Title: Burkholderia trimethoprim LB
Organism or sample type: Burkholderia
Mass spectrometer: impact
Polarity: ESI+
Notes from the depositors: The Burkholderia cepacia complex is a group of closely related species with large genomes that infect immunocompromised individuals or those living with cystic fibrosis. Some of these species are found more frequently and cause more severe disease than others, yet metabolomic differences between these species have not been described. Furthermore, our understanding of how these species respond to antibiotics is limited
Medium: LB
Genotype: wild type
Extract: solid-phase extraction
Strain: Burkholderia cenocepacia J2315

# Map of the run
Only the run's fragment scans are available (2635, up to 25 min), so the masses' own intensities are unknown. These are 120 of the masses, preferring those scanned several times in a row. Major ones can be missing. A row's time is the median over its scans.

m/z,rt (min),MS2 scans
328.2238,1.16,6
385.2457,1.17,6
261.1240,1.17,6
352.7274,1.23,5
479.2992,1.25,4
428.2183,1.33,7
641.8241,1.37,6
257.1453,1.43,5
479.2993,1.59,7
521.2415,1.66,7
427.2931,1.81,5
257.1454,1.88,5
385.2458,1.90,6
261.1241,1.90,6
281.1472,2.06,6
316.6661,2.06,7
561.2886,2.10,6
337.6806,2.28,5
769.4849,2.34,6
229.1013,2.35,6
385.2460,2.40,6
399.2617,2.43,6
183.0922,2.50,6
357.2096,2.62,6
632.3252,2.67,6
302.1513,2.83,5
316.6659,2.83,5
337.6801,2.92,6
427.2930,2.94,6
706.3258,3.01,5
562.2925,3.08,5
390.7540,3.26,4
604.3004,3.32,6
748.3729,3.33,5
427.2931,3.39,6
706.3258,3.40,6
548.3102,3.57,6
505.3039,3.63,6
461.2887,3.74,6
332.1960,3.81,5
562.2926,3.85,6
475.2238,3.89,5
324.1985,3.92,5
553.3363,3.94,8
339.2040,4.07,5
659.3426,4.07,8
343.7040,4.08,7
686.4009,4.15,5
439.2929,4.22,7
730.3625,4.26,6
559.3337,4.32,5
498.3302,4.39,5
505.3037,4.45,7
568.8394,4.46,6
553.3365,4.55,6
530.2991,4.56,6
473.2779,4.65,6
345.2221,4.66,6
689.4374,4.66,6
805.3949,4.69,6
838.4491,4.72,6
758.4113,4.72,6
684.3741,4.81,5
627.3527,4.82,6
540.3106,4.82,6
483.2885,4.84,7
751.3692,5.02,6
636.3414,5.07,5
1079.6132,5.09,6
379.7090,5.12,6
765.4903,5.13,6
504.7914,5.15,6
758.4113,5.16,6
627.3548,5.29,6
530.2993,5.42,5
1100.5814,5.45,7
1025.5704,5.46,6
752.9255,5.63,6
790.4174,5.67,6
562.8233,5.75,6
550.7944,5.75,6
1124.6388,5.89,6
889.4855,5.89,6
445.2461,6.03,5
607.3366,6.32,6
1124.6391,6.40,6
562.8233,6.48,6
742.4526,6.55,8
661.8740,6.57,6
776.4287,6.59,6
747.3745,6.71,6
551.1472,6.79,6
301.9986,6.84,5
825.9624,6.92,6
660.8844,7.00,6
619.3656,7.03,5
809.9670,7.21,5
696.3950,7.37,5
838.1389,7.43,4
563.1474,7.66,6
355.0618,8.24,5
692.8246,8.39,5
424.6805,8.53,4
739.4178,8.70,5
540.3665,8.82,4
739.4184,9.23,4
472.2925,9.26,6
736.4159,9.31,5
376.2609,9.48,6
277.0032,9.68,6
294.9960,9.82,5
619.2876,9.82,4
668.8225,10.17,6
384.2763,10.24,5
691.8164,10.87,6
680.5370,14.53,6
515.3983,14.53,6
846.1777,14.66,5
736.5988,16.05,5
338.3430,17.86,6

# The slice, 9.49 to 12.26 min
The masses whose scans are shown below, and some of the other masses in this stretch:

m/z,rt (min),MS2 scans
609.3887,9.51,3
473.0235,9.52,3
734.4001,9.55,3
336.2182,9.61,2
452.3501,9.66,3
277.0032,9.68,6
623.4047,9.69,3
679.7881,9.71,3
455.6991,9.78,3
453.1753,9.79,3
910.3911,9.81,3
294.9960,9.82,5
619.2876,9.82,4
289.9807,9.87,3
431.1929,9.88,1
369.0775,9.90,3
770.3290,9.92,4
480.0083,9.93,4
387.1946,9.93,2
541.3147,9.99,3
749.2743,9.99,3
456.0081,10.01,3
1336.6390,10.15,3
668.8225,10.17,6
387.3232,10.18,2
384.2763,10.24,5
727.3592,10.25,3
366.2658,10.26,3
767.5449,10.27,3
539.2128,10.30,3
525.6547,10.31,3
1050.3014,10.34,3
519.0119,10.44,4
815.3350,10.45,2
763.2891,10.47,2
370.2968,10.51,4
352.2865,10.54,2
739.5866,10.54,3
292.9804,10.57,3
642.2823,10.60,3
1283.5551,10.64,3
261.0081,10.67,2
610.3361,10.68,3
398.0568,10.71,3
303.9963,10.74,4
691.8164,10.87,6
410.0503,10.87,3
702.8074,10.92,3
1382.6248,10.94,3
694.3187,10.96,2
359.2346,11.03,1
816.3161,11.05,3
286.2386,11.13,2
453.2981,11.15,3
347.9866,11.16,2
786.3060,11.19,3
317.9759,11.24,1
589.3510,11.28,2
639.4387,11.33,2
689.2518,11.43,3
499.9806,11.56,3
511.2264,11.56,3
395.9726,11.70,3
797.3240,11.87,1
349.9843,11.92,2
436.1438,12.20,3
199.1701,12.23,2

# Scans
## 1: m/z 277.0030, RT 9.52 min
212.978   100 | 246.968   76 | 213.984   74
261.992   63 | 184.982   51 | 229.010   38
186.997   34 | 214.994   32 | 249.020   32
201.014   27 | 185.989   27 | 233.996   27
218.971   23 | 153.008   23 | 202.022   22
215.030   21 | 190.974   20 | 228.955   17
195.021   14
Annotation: The ion is C10H13O3S3+. A better scan would help confirm this.

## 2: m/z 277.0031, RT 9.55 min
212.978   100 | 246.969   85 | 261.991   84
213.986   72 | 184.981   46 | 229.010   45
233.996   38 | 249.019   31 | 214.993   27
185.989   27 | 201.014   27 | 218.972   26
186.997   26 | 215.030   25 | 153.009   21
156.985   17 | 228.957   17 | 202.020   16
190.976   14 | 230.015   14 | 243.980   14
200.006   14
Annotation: The ion is C10H13O3S3+. A better scan would help confirm this. Much of the strong signal is not assigned to this ion.

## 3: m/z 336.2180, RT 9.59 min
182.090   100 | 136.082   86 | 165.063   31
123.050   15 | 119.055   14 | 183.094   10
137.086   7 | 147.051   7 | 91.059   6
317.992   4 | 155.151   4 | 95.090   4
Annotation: The ion is C19H30NO4+. A better scan would help confirm this. Much of the strong signal is not assigned to this ion.

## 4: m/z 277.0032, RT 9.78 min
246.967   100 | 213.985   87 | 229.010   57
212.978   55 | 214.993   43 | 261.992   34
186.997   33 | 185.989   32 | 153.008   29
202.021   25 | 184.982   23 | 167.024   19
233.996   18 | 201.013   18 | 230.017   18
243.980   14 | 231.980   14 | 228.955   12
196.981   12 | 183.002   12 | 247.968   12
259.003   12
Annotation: The ion is C10H13O3S3+. A better scan would help confirm this.

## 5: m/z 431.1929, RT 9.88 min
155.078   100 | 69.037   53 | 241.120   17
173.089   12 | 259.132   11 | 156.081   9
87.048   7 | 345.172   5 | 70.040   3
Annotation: Tentative composition C20H31O10+. Another ion of the same compound would help confirm this. Much of the strong signal is not assigned to this ion.

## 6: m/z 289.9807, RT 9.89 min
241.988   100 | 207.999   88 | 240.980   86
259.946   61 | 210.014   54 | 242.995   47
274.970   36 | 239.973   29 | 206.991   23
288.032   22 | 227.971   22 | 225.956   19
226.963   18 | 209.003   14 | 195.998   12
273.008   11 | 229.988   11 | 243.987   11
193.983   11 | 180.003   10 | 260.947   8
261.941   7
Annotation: Reads as calcium adduct ion (CaC11H8NO4S+).

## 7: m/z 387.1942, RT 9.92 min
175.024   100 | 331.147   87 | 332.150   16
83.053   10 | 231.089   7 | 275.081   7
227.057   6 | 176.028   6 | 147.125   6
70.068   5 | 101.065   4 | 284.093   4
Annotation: Tentative composition C21H27N2O5+. A better scan would help confirm this.

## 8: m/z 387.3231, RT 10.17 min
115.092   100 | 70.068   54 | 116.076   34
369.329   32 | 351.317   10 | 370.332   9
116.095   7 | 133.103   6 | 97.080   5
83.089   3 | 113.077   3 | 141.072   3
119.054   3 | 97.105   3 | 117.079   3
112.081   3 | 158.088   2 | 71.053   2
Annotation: Tentative composition C21H43N2O4+. Much of the strong signal is not assigned to this ion.

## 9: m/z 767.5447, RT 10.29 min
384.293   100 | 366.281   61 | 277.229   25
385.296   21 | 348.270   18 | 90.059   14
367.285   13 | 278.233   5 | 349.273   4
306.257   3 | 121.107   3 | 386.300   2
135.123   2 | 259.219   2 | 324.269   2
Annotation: Tentative composition C42H75N2O10+. A better scan would help confirm this.

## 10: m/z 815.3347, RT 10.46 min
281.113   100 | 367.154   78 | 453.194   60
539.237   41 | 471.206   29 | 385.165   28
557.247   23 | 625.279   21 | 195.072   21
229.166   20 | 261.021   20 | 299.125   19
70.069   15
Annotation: The ion is C36H56NaO19+. A better scan would help confirm this.

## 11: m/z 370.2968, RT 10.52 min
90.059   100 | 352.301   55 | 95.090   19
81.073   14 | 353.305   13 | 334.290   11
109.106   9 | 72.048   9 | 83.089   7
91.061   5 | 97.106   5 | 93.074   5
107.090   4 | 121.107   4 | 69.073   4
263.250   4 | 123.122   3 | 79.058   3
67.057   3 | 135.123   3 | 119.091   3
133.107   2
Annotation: Tentative composition C21H40NO4+. Another ion of the same compound would help confirm this. Much of the strong signal is not assigned to this ion.

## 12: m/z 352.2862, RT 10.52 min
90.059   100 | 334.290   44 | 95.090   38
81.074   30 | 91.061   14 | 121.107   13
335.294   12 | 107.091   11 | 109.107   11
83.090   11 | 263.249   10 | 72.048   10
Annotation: The ion is C21H38NO3+. A better scan would help confirm this. Much of the strong signal is not assigned to this ion.

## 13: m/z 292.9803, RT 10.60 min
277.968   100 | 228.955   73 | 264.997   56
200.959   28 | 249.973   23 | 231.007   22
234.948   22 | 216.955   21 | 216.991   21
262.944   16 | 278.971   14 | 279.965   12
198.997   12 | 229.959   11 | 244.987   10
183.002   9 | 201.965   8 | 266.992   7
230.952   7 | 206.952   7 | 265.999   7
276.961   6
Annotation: Reads as inorganic or metal-containing ion.

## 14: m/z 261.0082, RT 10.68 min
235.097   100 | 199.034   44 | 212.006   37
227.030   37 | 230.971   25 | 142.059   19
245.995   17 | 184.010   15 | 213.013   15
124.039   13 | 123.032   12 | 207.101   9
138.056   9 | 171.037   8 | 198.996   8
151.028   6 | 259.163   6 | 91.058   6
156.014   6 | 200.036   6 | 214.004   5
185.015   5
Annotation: The ion is C10H13O2S3+. A better scan would help confirm this. Much of the strong signal is not assigned to this ion.

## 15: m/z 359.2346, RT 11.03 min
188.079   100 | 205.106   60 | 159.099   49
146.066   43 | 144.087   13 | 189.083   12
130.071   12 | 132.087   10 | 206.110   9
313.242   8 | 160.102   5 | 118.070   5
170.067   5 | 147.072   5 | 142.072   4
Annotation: Tentative composition C21H31N2O3+. A better scan would help confirm this. Much of the strong signal is not assigned to this ion.

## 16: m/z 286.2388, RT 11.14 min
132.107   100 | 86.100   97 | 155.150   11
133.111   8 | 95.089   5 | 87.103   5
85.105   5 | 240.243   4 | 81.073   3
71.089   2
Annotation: The ion is C16H32NO3+. A better scan would help confirm this. Much of the strong signal is not assigned to this ion.

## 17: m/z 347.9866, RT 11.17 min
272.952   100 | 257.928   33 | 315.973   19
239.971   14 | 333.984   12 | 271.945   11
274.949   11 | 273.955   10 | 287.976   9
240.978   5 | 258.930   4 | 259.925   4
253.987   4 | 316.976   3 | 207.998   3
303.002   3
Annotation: Reads as inorganic or metal-containing ion.

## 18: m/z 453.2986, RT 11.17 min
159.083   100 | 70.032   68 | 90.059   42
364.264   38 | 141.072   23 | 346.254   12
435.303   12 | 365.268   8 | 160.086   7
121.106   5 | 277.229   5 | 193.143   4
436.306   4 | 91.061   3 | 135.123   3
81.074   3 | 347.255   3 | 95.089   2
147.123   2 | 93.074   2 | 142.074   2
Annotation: Tentative composition C24H41N2O6+. A better scan would help confirm this. Much of the strong signal is not assigned to this ion.

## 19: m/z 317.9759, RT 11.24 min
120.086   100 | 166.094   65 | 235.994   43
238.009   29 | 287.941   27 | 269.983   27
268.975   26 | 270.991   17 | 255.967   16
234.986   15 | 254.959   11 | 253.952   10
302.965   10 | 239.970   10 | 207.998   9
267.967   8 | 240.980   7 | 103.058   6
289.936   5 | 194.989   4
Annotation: Reads as inorganic or metal-containing ion. A better scan would help confirm this.

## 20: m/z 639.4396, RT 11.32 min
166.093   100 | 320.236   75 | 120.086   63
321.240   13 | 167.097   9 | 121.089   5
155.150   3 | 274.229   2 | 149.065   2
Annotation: The ion is C38H59N2O6+. A better scan would help confirm this.

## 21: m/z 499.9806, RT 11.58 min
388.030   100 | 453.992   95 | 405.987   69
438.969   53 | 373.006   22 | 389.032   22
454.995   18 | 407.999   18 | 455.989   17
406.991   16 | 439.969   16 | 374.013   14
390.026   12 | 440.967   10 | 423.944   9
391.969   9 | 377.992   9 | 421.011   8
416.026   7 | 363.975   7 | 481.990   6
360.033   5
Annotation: Reads as inorganic or metal-containing ion. A better scan would help confirm this.

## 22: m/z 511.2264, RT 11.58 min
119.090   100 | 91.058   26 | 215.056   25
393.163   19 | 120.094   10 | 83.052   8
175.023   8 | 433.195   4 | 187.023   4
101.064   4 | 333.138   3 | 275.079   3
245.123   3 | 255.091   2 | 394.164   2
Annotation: Tentative composition C29H36O6P+. A better scan would help confirm this.

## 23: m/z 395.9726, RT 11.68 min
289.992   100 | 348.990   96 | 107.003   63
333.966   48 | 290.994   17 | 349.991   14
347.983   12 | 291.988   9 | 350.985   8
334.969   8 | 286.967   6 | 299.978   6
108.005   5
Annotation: Reads as inorganic or metal-containing ion. A better scan would help confirm this.

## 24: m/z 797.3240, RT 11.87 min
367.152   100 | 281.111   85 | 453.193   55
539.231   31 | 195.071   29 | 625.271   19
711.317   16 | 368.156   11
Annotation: Tentative composition C36H54NaO18+. A better scan would help confirm this.

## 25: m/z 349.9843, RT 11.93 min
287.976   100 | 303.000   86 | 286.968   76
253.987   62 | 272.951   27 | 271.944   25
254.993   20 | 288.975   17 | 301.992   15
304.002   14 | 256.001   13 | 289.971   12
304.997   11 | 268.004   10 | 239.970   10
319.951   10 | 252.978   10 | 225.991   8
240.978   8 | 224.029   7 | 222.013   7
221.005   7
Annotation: Reads as inorganic or metal-containing ion. A better scan would help confirm this.

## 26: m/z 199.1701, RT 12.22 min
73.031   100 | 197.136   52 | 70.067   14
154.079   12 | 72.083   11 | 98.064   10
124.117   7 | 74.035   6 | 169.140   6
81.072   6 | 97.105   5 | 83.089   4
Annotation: Tentative composition C12H23O2+. Much of the strong signal is not assigned to this ion.

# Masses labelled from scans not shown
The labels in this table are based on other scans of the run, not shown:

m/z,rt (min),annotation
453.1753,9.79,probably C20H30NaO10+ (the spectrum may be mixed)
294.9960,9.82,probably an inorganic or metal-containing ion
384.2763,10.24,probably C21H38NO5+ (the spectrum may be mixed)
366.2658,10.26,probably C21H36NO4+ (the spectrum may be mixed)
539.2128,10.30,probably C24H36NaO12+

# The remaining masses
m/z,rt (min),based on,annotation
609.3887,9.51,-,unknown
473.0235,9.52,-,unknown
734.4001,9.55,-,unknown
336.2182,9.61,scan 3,probably C19H30NO4+ (the spectrum may be mixed)
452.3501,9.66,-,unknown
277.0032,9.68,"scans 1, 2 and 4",probably C10H13O3S3+
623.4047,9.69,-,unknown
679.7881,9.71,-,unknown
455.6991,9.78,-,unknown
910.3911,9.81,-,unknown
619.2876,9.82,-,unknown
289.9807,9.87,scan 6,probably a calcium adduct ion
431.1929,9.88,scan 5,tentatively C20H31O10+ (the spectrum may be mixed)
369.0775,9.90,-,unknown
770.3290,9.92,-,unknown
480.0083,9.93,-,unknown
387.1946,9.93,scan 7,tentatively C21H27N2O5+
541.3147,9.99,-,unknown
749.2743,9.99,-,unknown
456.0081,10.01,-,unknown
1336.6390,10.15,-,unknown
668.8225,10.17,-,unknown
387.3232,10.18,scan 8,tentatively C21H43N2O4+ (the spectrum may be mixed)
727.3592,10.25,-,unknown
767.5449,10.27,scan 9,tentatively C42H75N2O10+
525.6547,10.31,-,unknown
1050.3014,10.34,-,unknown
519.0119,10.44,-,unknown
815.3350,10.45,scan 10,probably C36H56NaO19+
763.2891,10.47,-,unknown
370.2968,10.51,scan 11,tentatively C21H40NO4+ (the spectrum may be mixed)
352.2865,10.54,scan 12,probably C21H38NO3+ (the spectrum may be mixed)
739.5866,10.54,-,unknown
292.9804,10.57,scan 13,probably an inorganic or metal-containing ion
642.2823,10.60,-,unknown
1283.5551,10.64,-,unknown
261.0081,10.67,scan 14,probably C10H13O2S3+ (the spectrum may be mixed)
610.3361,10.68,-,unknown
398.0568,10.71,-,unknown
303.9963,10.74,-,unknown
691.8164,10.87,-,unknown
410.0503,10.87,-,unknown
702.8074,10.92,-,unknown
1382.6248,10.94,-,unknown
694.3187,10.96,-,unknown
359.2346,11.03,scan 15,tentatively C21H31N2O3+ (the spectrum may be mixed)
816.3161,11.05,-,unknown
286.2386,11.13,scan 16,probably C16H32NO3+ (the spectrum may be mixed)
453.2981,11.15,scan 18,tentatively C24H41N2O6+ (the spectrum may be mixed)
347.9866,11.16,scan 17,probably an inorganic or metal-containing ion
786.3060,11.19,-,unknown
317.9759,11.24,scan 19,probably an inorganic or metal-containing ion
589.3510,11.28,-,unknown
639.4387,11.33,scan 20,probably C38H59N2O6+
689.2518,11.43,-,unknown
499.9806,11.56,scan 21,probably an inorganic or metal-containing ion
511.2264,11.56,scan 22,tentatively C29H36O6P+
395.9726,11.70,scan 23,probably an inorganic or metal-containing ion
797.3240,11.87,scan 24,tentatively C36H54NaO18+
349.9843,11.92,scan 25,probably an inorganic or metal-containing ion
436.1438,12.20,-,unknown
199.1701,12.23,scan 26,tentatively C12H23O2+ (the spectrum may be mixed)